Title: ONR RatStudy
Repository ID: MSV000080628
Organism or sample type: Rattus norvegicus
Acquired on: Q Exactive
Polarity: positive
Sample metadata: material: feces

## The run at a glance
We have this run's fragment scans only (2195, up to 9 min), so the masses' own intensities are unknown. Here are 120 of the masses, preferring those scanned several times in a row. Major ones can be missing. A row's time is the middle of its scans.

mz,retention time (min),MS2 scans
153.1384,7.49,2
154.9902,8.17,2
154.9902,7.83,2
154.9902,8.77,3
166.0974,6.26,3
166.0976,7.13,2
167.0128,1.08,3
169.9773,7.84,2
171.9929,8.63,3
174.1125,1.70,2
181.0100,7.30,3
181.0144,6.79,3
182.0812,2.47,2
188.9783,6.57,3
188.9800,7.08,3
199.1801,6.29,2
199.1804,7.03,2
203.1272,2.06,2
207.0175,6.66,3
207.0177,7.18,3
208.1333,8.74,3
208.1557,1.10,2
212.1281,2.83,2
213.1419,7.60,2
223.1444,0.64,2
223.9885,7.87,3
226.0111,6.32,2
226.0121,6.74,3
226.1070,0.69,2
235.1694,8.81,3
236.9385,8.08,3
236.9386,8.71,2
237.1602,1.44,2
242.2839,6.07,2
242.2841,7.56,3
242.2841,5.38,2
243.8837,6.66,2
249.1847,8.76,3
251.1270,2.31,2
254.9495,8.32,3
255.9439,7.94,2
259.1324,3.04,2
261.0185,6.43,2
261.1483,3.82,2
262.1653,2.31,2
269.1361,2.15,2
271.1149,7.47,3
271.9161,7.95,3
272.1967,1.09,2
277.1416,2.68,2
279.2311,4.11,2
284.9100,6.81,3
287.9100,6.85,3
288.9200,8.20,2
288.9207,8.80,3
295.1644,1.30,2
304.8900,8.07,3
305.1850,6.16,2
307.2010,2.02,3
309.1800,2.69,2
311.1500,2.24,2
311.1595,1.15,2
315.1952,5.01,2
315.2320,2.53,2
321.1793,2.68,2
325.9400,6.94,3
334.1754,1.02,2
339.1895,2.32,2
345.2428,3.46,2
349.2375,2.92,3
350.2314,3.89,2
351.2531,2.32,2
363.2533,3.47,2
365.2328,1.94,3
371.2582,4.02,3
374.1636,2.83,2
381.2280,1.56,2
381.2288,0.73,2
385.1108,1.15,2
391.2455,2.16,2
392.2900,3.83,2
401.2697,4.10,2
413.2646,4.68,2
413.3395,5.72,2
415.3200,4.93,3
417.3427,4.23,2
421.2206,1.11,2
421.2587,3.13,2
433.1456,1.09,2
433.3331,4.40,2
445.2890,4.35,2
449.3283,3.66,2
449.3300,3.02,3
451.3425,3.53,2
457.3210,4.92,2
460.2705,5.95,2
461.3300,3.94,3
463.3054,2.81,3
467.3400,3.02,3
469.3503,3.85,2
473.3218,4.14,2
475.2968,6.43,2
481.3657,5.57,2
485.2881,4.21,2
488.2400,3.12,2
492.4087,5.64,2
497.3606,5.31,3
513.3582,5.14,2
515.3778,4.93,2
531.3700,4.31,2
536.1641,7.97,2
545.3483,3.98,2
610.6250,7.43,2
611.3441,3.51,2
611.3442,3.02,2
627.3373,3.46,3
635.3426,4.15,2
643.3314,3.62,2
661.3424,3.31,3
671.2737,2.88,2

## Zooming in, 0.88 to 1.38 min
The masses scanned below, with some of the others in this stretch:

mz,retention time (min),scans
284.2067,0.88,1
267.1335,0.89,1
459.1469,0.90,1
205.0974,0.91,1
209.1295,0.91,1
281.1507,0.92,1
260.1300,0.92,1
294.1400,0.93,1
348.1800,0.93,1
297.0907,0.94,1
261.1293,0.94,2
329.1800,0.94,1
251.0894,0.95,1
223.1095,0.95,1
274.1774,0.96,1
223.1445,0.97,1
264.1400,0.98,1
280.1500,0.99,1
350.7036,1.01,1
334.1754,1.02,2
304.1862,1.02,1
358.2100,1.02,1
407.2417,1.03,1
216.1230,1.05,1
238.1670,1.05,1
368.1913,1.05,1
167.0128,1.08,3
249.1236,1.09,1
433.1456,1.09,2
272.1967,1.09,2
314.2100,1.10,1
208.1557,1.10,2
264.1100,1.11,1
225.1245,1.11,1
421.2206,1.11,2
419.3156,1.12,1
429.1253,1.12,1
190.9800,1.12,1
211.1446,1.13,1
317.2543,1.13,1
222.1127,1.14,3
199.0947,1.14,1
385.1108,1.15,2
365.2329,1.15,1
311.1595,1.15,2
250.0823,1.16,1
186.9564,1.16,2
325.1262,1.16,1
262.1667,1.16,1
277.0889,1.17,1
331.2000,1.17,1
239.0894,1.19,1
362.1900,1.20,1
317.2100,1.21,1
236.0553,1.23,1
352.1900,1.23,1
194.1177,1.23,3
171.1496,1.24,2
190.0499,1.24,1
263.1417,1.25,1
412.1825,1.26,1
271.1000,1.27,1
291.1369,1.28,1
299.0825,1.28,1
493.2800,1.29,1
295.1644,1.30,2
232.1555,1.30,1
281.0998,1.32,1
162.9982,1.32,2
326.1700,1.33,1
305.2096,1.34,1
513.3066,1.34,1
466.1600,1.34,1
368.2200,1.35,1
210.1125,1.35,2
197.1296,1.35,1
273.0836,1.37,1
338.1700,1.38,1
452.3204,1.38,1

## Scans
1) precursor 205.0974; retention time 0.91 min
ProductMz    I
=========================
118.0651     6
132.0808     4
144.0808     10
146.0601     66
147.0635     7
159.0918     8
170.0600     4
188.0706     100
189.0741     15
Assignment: C11H12N2O2, seen as [M+H]+. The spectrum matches Tryptophan, NC(Cc1c[nH]c2ccccc12)C(=O)O (MSI level 2). Alternative with the same formula: O=C(O)CNCc1c[nH]c2ccccc12.
Peak assignments:
  188.0706: C11H10NO2+ (loss of NH3)
  170.0600: C11H8NO+ (loss of H2O + NH3)
  159.0918: C10H11N2+ (loss of CH2O2)
  146.0601: C9H8NO+ (loss of C2H5NO)
  144.0808: C10H10N+ (loss of CH3NO2)
  132.0808: C9H10N+ (loss of C2H3NO2)
  118.0651: C8H8N+ (loss of C3H5NO2)

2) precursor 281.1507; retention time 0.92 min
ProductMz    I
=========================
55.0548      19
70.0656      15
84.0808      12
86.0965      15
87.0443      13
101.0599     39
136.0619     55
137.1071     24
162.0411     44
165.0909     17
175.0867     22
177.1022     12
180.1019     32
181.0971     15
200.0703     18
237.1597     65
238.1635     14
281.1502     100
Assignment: Ion formula probably C14H21N2O4+. A better scan would help confirm this. Confidence 0.66.
Peak assignments:
  281.1502: precursor
  237.1597: C13H21N2O2+ (loss of CO2)
  200.0703: C12H10NO2+
  181.0971: C9H13N2O2+ (loss of C5H8O2)
  180.1019: C10H14NO2+ (loss of C4H7NO2)
  177.1022: C10H13N2O+ (loss of C4H8O3)
  175.0867: C10H11N2O+ (loss of C4H10O3)
  165.0909: C10H13O2+ (loss of C4H8N2O2)
  137.1071: C8H13N2+ (loss of C6H8O4)
  101.0599: C5H9O2+ (loss of C9H12N2O2)
  87.0443: C4H7O2+ (loss of C10H14N2O2)
  86.0965: C5H12N+ (loss of C9H9NO4)
  84.0808: C5H10N+ (loss of C9H11NO4)
  70.0656: C4H8N+
  55.0548: C4H7+

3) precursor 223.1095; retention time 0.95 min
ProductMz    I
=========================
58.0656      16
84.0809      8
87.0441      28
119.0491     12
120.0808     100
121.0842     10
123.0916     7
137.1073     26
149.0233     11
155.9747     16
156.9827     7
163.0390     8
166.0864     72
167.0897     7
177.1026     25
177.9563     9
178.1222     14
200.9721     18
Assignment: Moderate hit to Glycyl-L-phenylalanine, NCC(=O)NC(Cc1ccccc1)C(=O)O; C11H14N2O3 as [M+H]+. The formula is firmer than the structure.
Peak assignments:
  177.1026: C10H13N2O+ (loss of CH2O2)
  166.0864: C9H12NO2+ (loss of C2H3NO)
  163.0390: C9H7O3+ (loss of C2H8N2)
  120.0808: C8H10N+ (loss of C3H5NO3)
  119.0491: C8H7O+ (loss of C3H8N2O2)
  87.0441: C4H7O2+ (loss of C7H8N2O)
  84.0809: C5H10N+ (loss of C6H5NO3)
  58.0656: C3H8N+ (loss of C8H7NO3)

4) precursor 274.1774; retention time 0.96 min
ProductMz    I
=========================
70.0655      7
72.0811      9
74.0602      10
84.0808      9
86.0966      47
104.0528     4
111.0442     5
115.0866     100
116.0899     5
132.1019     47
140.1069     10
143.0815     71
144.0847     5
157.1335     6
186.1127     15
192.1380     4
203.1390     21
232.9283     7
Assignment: Ion C12H24N3O4+, likely [M+H]+ of C12H23N3O4; structure open. Confidence 0.96.
Peak assignments:
  203.1390: C9H19N2O3+ (loss of C3H5NO)
  186.1127: C9H16NO3+ (loss of C3H8N2O)
  157.1335: C8H17N2O+ (loss of C4H7NO3)
  143.0815: C6H11N2O2+ (loss of C6H13NO2)
  140.1069: C8H14NO+ (loss of C4H10N2O3)
  132.1019: C6H14NO2+ (loss of C6H10N2O2)
  115.0866: C5H11N2O+ (loss of C7H13NO3)
  111.0442: C6H7O2+ (loss of C6H17N3O2)
  86.0966: C5H12N+ (loss of C7H12N2O4)
  84.0808: C5H10N+ (loss of C7H14N2O4)
  74.0602: C3H8NO+
  72.0811: C4H10N+
  70.0655: C4H8N+
Structure candidates for C12H23N3O4 [M+H]+, most likely first:
  Ala-Ala-Leu, CC(C)CC(NC(=O)C(C)NC(=O)C(C)N)C(=O)O, p=19%
  Ala-Ala-Ile, CCC(C)C(NC(=O)C(C)NC(=O)C(C)N)C(=O)O, p=14%
  something else, p=67%

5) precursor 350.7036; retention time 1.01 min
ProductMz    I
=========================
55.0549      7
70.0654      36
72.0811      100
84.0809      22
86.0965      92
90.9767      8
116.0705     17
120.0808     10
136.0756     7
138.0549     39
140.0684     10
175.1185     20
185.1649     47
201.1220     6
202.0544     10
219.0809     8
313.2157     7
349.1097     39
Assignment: Fragments with one fitting formula: 120.0808 C8H10N+, 116.0705 C5H10NO2+, 86.0965 C5H12N+, 84.0809 C5H10N+, 72.0811 C4H10N+, 70.0654 C4H8N+, 55.0549 C4H7+. Commonly read as 86.0965 (leucine or isoleucine immonium), 84.0809 (lysine or pipecolate immonium), 70.0654 (proline immonium), though other structures fit.

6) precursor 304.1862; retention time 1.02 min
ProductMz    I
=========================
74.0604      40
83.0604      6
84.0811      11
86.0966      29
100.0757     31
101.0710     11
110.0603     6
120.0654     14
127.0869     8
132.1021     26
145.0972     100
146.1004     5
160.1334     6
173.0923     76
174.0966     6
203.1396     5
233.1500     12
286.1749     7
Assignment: Ion C13H26N3O5+, likely [M+H]+ of C13H25N3O5; structure open. Confidence 0.99.
Peak assignments:
  286.1749: C13H24N3O4+ (loss of H2O)
  233.1500: C10H21N2O4+ (loss of C3H5NO)
  203.1396: C9H19N2O3+ (loss of C4H7NO2)
  173.0923: C7H13N2O3+ (loss of C6H13NO2)
  160.1334: C8H18NO2+ (loss of C5H8N2O3)
  145.0972: C6H13N2O2+ (loss of C7H13NO3)
  132.1021: C6H14NO2+ (loss of C7H12N2O3)
  127.0869: C6H11N2O+ (loss of C7H15NO4)
  120.0654: C4H10NO3+ (loss of C9H16N2O2)
  110.0603: C6H8NO+ (loss of C7H18N2O4)
  101.0710: C4H9N2O+
  100.0757: C5H10NO+
  86.0966: C5H12N+
  84.0811: C5H10N+
  83.0604: C4H7N2+
  74.0604: C3H8NO+
Structure candidates for C13H25N3O5 [M+H]+, most likely first:
  Ala-Thr-Leu, CC(C)CC(NC(=O)C(NC(=O)C(C)N)C(C)O)C(=O)O, p=11%
  Thr-Ala-Leu, CC(C)CC(NC(=O)C(C)NC(=O)C(N)C(C)O)C(=O)O, p=6%
  Ala-Thr-Ile, CCC(C)C(NC(=O)C(NC(=O)C(C)N)C(C)O)C(=O)O, p=4%
  something else, p=79%

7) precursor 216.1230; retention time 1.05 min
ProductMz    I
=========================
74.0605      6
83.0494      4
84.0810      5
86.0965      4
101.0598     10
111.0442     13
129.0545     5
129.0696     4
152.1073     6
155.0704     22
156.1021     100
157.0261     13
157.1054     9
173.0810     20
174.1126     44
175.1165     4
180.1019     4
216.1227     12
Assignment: Ion C10H18NO4+, likely [M+H]+ of C10H17NO4; structure open. Confidence 0.87.
Peak assignments:
  216.1227: precursor
  180.1019: C10H14NO2+ (loss of 2 H2O)
  174.1126: C8H16NO3+ (loss of C2H2O)
  173.0810: C8H13O4+ (loss of C2H5N)
  156.1021: C8H14NO2+ (loss of C2H4O2)
  155.0704: C8H11O3+ (loss of C2H7NO)
  152.1073: C9H14NO+ (loss of CH2O2 + H2O)
  129.0545: C6H9O3+ (loss of C4H9NO)
  111.0442: C6H7O2+ (loss of C4H11NO2)
  101.0598: C5H9O2+ (loss of C5H9NO2)
  84.0810: C5H10N+ (loss of C5H8O4)
  83.0494: C5H7O+ (loss of C5H11NO3)
  74.0605: C3H8NO+ (loss of C7H10O3)

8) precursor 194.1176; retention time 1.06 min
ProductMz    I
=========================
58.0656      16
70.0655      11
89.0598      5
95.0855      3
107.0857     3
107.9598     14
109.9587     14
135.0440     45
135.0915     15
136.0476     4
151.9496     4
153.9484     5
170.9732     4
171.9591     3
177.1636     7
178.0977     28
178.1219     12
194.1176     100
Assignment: Ion C11H16NO2+, likely [M+H]+ of C11H15NO2; structure open. Confidence 0.91.
Peak assignments:
  194.1176: precursor
  178.0977: C11H14O2+•
  135.0440: C8H7O2+ (loss of C3H9N)
  107.0857: C8H11+ (loss of C3H5NO2)
  95.0855: C7H11+ (loss of C4H5NO2)
  70.0655: C4H8N+ (loss of C7H8O2)
  58.0656: C3H8N+ (loss of C8H8O2)

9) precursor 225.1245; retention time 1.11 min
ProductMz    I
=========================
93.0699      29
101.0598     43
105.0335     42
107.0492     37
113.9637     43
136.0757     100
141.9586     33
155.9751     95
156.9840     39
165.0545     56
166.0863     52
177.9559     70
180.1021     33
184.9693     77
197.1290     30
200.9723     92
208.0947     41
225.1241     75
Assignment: Ion formula probably C11H17N2O3+. A better scan would help confirm this.

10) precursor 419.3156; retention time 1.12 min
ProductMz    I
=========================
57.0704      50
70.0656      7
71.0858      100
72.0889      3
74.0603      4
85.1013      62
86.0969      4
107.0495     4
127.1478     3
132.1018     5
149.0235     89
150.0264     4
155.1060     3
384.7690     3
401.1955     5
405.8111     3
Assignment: Ion C26H43O4+, likely [M+H]+ of C26H42O4; structure open. Confidence 0.97.
Peak assignments:
  149.0235: C8H5O3+
  85.1013: C6H13+
  71.0858: C5H11+
  57.0704: C4H9+

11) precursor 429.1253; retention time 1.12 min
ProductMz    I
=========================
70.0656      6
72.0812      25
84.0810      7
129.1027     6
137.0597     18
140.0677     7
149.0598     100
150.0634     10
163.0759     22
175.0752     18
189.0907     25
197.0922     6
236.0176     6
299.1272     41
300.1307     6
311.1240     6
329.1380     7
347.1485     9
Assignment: Fragments with one fitting formula: 129.1027 C6H13N2O+, 84.0810 C5H10N+, 72.0812 C4H10N+, 70.0656 C4H8N+.

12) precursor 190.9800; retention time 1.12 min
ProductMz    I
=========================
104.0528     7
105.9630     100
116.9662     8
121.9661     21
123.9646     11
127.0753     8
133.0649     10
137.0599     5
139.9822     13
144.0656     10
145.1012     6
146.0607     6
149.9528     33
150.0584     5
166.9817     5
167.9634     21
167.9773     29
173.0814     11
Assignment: Likely inorganic or metal-containing ion. Confidence 0.80.

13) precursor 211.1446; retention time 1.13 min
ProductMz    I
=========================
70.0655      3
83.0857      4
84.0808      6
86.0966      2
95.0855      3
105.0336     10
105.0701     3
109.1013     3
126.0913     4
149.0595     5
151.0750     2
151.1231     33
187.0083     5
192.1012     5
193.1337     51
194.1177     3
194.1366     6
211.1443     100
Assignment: Composition C11H19N2O2+; not identified further. A better scan would help confirm this. Confidence 0.96.
Peak assignments:
  211.1443: precursor
  194.1177: C11H16NO2+ (loss of NH3)
  193.1337: C11H17N2O+ (loss of H2O)
  151.1231: C9H15N2+ (loss of C2H4O2)
  151.0750: C9H11O2+ (loss of C2H8N2)
  126.0913: C7H12NO+ (loss of C4H7NO)
  109.1013: C8H13+ (loss of C3H6N2O2)
  105.0701: C8H9+ (loss of C3H10N2O2)
  105.0336: C7H5O+
  95.0855: C7H11+ (loss of C4H8N2O2)
  86.0966: C5H12N+ (loss of C6H7NO2)
  84.0808: C5H10N+ (loss of C6H9NO2)
  83.0857: C6H11+ (loss of C5H8N2O2)
  70.0655: C4H8N+ (loss of C7H11NO2)

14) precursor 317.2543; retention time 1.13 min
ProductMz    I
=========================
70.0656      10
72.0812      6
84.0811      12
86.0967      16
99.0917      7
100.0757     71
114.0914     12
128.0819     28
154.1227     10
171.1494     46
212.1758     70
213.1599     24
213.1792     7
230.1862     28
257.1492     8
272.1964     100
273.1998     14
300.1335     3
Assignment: Neutral losses: C2H7N to 272.1964. Fragments with one fitting formula: 99.0917 C5H11N2+, 86.0967 C5H12N+, 84.0811 C5H10N+, 72.0812 C4H10N+, 70.0656 C4H8N+. Commonly read as 86.0967 (leucine or isoleucine immonium), though other structures fit. Tentative formulas, best first: C15H33N4O3+, score 0.14.

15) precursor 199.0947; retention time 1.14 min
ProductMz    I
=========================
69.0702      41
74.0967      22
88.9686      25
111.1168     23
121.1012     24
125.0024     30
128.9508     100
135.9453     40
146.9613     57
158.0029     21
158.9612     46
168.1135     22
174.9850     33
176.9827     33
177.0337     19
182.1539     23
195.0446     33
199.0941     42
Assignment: Ion formula probably C8H16NaO4+. Another ion of the same compound would help confirm this. Some main peaks are unassigned, so the spectrum may be mixed.

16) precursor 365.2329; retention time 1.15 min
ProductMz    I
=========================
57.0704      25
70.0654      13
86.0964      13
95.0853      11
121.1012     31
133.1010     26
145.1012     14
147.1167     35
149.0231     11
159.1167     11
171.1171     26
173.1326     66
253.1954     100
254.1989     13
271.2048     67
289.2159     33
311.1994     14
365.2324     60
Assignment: Fragments with one fitting formula: 173.1326 C13H17+, 171.1171 C13H15+, 159.1167 C12H15+, 147.1167 C11H15+, 145.1012 C11H13+, 133.1010 C10H13+, 95.0853 C7H11+, 86.0964 C5H12N+, 70.0654 C4H8N+, 57.0704 C4H9+. Tentative formulas, best first: C22H29N4O+, score 0.23.

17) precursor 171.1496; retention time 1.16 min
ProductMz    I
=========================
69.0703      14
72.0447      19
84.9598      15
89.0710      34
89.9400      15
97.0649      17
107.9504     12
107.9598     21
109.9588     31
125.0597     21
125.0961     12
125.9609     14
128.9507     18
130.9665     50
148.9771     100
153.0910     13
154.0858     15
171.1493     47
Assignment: Ion formula probably C9H19N2O+. Some main peaks are unassigned, so the spectrum may be mixed.

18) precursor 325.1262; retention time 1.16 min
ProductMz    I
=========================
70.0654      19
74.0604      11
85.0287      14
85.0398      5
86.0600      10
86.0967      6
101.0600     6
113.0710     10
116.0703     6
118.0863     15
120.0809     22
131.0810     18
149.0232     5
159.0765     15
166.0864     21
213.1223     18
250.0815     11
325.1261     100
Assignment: Fragments with one fitting formula: 131.0810 C5H11N2O2+, 120.0809 C8H10N+, 118.0863 C5H12NO2+, 116.0703 C5H10NO2+, 113.0710 C5H9N2O+, 86.0967 C5H12N+, 86.0600 C4H8NO+, 85.0398 C3H5N2O+, 85.0287 C4H5O2+, 74.0604 C3H8NO+, 70.0654 C4H8N+. Commonly read as 120.0809 (phenylalanine immonium), 86.0967 (leucine or isoleucine immonium), 70.0654 (proline immonium), though other structures fit. Tentative formulas, best first: C12H17N6O5+, score 0.10.

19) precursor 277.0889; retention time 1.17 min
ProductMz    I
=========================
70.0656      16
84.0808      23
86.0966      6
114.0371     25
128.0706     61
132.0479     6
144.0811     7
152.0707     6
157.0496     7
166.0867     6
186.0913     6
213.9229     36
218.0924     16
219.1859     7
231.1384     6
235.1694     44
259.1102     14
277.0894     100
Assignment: Fragments with one fitting formula: 86.0966 C5H12N+, 84.0808 C5H10N+, 70.0656 C4H8N+. Commonly read as 84.0808 (lysine or pipecolate immonium), 70.0656 (proline immonium), though other structures fit.

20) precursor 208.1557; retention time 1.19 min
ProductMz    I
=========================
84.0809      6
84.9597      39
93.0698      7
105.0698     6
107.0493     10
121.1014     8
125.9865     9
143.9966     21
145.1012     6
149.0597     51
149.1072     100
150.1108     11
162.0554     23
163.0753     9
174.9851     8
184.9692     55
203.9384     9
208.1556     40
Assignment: Ion formula probably C10H18N5+. The call may need more than this one scan.

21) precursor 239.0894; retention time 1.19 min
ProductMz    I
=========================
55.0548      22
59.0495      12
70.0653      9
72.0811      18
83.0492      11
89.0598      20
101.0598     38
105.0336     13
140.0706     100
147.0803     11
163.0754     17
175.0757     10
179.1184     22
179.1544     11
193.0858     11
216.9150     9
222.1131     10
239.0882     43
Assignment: Ion formula probably C10H16NaO5+. The call may need more than this one scan.

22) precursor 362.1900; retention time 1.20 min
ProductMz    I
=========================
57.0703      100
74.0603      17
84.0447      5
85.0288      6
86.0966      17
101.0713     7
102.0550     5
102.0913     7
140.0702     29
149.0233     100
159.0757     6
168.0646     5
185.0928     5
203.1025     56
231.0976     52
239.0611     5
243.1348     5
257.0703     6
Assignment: Ion C15H28N3O7+, likely [M+H]+ of C15H27N3O7; structure open. Confidence 0.97.
Peak assignments:
  243.1348: C11H19N2O4+ (loss of C4H9NO3)
  231.0976: C9H15N2O5+ (loss of C6H13NO2)
  203.1025: C8H15N2O4+ (loss of C7H13NO3)
  185.0928: C8H13N2O3+ (loss of C7H15NO4)
  168.0646: C8H10NO3+ (loss of C7H18N2O4)
  159.0757: C6H11N2O3+
  149.0233: C8H5O3+
  140.0702: C7H10NO2+
  102.0913: C5H12NO+
  102.0550: C4H8NO2+
  101.0713: C4H9N2O+
  86.0966: C5H12N+
  85.0288: C4H5O2+
  84.0447: C4H6NO+
  74.0603: C3H8NO+
  57.0703: C4H9+

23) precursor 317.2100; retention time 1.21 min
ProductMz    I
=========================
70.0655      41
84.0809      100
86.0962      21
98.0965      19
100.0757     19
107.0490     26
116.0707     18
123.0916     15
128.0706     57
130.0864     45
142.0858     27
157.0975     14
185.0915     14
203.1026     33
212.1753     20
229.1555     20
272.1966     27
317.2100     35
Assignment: Fragments with one fitting formula: 123.0916 C7H11N2+, 116.0707 C5H10NO2+, 98.0965 C6H12N+, 86.0962 C5H12N+, 84.0809 C5H10N+, 70.0655 C4H8N+. Commonly read as 86.0962 (leucine or isoleucine immonium), 84.0809 (lysine or pipecolate immonium), 70.0655 (proline immonium), though other structures fit.

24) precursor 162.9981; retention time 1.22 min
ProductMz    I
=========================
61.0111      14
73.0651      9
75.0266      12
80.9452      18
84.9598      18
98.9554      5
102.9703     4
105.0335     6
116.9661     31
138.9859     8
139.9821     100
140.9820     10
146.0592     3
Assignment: Likely inorganic or metal-containing ion. Confidence 0.80.

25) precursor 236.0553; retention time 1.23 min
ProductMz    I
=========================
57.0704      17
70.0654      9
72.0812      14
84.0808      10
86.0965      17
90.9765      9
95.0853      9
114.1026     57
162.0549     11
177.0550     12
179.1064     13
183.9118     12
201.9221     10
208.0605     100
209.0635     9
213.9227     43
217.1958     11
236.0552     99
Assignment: Ion C11H10NO5+, likely [M+H]+ of C11H9NO5; structure open.

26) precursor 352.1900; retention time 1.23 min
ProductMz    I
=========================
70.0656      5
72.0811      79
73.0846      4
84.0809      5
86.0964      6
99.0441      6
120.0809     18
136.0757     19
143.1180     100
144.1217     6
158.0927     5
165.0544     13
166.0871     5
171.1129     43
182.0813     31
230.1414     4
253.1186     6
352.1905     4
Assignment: Fragments with one fitting formula: 120.0809 C8H10N+, 86.0964 C5H12N+, 72.0811 C4H10N+, 70.0656 C4H8N+. Commonly read as 120.0809 (phenylalanine immonium), though other structures fit. Tentative formulas, best first: C14H30N3O5S+, score 0.09.

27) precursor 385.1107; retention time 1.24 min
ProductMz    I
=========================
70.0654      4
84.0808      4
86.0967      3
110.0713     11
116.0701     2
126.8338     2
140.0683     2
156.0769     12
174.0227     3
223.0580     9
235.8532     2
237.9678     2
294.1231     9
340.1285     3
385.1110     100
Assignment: Neutral losses: C6H10O5 to 223.0580. Fragments with one fitting formula: 116.0701 C5H10NO2+, 86.0967 C5H12N+, 84.0808 C5H10N+, 70.0654 C4H8N+. Commonly read as 86.0967 (leucine or isoleucine immonium), 84.0808 (lysine or pipecolate immonium), 70.0654 (proline immonium), though other structures fit.

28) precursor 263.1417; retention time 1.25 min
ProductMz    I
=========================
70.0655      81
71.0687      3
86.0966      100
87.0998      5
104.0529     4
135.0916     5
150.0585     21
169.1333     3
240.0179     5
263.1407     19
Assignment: Ion C11H23N2O3S+, likely [M+H]+ of C11H22N2O3S; structure open. Confidence 0.93. Likely class: Carboxylic acids and derivatives.
Peak assignments:
  263.1407: precursor
  150.0585: C5H12NO2S+ (loss of C6H11NO)
  135.0916: C8H11N2+
  86.0966: C5H12N+ (loss of C6H11NO3S)
  70.0655: C4H8N+ (loss of C7H15NO3S)
Structure candidates for C11H22N2O3S [M+H]+, most likely first:
  Leu-met, CSCCC(NC(=O)C(N)CC(C)C)C(=O)O, p=17%
  H-Ile-Met-OH, CCC(C)C(N)C(=O)NC(CCSC)C(=O)O, p=7%
  something else, p=76%

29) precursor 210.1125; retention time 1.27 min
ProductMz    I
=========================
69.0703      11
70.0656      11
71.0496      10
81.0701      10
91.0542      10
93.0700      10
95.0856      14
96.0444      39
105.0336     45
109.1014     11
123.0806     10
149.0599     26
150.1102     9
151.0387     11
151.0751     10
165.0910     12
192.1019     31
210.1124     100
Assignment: Ion C11H16NO3+, likely [M+H]+ of C11H15NO3; structure open. Confidence 0.84.
Peak assignments:
  210.1124: precursor
  192.1019: C11H14NO2+ (loss of H2O)
  165.0910: C10H13O2+ (loss of CH3NO)
  151.0751: C9H11O2+ (loss of C2H5NO)
  151.0387: C8H7O3+ (loss of C3H9N)
  149.0599: C9H9O2+ (loss of C2H7NO)
  123.0806: C8H11O+ (loss of C3H5NO2)
  109.1014: C8H13+ (loss of C3H3NO3)
  105.0336: C7H5O+ (loss of C4H11NO2)
  96.0444: C5H6NO+ (loss of C6H10O2)
  95.0856: C7H11+ (loss of C4H5NO3)
  93.0700: C7H9+ (loss of C4H7NO3)
  91.0542: C7H7+ (loss of C4H9NO3)
  81.0701: C6H9+ (loss of C5H7NO3)
  71.0496: C4H7O+ (loss of C7H9NO2)
  70.0656: C4H8N+ (loss of C7H8O3)
  69.0703: C5H9+ (loss of C6H7NO3)

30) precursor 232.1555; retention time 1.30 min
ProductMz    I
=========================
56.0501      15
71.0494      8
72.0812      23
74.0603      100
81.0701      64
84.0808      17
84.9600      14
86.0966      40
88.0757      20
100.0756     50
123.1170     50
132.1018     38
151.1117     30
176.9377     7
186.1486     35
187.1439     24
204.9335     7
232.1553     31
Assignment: Composition C11H22NO4+; not identified further. Confidence 1.00.
Peak assignments:
  232.1553: precursor
  186.1486: C10H20NO2+ (loss of CH2O2)
  151.1117: C10H15O+
  132.1018: C6H14NO2+ (loss of C5H8O2)
  123.1170: C9H15+ (loss of C2H7NO4)
  100.0756: C5H10NO+ (loss of C6H12O3)
  88.0757: C4H10NO+ (loss of C7H12O3)
  86.0966: C5H12N+ (loss of C6H10O4)
  84.0808: C5H10N+ (loss of C6H12O4)
  81.0701: C6H9+ (loss of C5H13NO4)
  74.0603: C3H8NO+ (loss of C8H14O3)
  72.0812: C4H10N+ (loss of C7H12O4)
  71.0494: C4H7O+ (loss of C7H15NO3)
  56.0501: C3H6N+ (loss of C8H16O4)

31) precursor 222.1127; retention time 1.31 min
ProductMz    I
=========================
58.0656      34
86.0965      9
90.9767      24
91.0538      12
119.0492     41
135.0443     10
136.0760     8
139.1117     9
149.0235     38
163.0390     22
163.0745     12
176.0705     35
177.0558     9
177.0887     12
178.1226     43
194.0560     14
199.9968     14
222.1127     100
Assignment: Ion C12H16NO3+, likely [M+H]+ of C12H15NO3; structure open. Confidence 0.91.
Peak assignments:
  222.1127: precursor
  178.1226: C11H16NO+ (loss of CO2)
  177.0558: C10H9O3+ (loss of C2H7N)
  176.0705: C10H10NO2+ (loss of C2H6O)
  163.0745: C10H11O2+ (loss of C2H5NO)
  163.0390: C9H7O3+ (loss of C3H9N)
  149.0235: C8H5O3+ (loss of C4H11N)
  139.1117: C9H15O+ (loss of C3HNO2)
  136.0760: C8H10NO+ (loss of C4H6O2)
  135.0443: C8H7O2+ (loss of C4H9NO)
  119.0492: C8H7O+ (loss of C4H9NO2)
  91.0538: C7H7+ (loss of C5H9NO3)
  86.0965: C5H12N+ (loss of C7H4O3)
  58.0656: C3H8N+ (loss of C9H8O3)

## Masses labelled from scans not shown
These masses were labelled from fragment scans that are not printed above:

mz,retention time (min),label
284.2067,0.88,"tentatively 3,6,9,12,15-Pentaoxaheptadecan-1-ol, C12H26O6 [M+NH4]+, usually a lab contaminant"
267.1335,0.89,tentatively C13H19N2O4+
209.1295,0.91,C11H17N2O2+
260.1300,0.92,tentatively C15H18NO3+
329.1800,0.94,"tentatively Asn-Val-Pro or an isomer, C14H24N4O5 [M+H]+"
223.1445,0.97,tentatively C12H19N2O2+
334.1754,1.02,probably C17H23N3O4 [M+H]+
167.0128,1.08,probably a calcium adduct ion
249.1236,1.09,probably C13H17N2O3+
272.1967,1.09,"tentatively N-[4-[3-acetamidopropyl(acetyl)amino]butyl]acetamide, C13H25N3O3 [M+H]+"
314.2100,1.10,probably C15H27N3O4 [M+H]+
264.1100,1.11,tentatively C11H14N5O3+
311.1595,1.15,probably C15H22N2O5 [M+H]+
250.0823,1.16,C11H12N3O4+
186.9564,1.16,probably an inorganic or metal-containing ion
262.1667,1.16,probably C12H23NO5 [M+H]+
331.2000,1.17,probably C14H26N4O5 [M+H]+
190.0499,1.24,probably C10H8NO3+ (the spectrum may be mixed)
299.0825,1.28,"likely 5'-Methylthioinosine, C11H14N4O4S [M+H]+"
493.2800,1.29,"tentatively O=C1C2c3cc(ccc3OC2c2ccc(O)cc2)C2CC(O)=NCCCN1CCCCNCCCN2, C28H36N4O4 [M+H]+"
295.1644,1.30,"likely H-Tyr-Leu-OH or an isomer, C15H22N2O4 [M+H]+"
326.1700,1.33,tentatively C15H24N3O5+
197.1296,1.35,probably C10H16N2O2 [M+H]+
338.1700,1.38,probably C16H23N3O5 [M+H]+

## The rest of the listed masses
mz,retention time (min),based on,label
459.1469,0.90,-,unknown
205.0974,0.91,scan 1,"putatively Tryptophan or an isomer, C11H12N2O2 [M+H]+"
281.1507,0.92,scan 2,tentatively C14H21N2O4+
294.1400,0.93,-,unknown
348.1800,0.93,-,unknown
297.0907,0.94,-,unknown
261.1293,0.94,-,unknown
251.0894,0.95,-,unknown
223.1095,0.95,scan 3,"tentatively Glycyl-L-phenylalanine or an isomer, C11H14N2O3 [M+H]+"
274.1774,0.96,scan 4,probably C12H23N3O4 [M+H]+
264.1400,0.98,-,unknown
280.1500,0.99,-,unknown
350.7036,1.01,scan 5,unknown
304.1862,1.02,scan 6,probably C13H25N3O5 [M+H]+
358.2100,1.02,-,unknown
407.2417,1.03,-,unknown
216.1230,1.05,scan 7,probably C10H17NO4 [M+H]+
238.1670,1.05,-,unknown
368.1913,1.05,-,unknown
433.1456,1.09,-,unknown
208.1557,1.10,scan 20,tentatively C10H18N5+
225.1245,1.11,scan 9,tentatively C11H17N2O3+
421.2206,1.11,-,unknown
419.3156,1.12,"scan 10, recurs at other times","probably C26H42O4 [M+H]+ (perhaps background, or a peak's tail)"
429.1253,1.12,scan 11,unknown
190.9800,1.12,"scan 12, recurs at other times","probably an inorganic or metal-containing ion (perhaps background, or a peak's tail)"
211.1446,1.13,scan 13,probably C11H19N2O2+
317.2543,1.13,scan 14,unknown
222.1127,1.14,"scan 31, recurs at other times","probably C12H15NO3 [M+H]+ (perhaps background, or a peak's tail)"
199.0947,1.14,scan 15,tentatively C8H16NaO4+ (the spectrum may be mixed)
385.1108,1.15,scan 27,unknown
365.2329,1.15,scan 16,unknown
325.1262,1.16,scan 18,unknown
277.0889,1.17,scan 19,unknown
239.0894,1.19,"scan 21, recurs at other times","tentatively C10H16NaO5+ (perhaps background, or a peak's tail)"
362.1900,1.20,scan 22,probably C15H27N3O7 [M+H]+
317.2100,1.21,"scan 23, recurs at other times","unknown (perhaps background, or a peak's tail)"
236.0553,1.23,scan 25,probably C11H9NO5 [M+H]+
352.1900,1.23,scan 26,unknown
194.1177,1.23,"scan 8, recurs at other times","probably C11H15NO2 [M+H]+ (perhaps background, or a peak's tail)"
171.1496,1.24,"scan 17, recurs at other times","tentatively C9H19N2O+ (the spectrum may be mixed) (perhaps background, or a peak's tail)"
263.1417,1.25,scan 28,probably C11H22N2O3S [M+H]+
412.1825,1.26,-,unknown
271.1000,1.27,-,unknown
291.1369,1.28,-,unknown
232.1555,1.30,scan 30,C11H22NO4+
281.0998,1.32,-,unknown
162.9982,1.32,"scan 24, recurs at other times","probably an inorganic or metal-containing ion (perhaps background, or a peak's tail)"
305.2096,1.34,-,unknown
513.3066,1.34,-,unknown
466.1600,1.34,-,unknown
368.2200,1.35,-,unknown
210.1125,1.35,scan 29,probably C11H15NO3 [M+H]+
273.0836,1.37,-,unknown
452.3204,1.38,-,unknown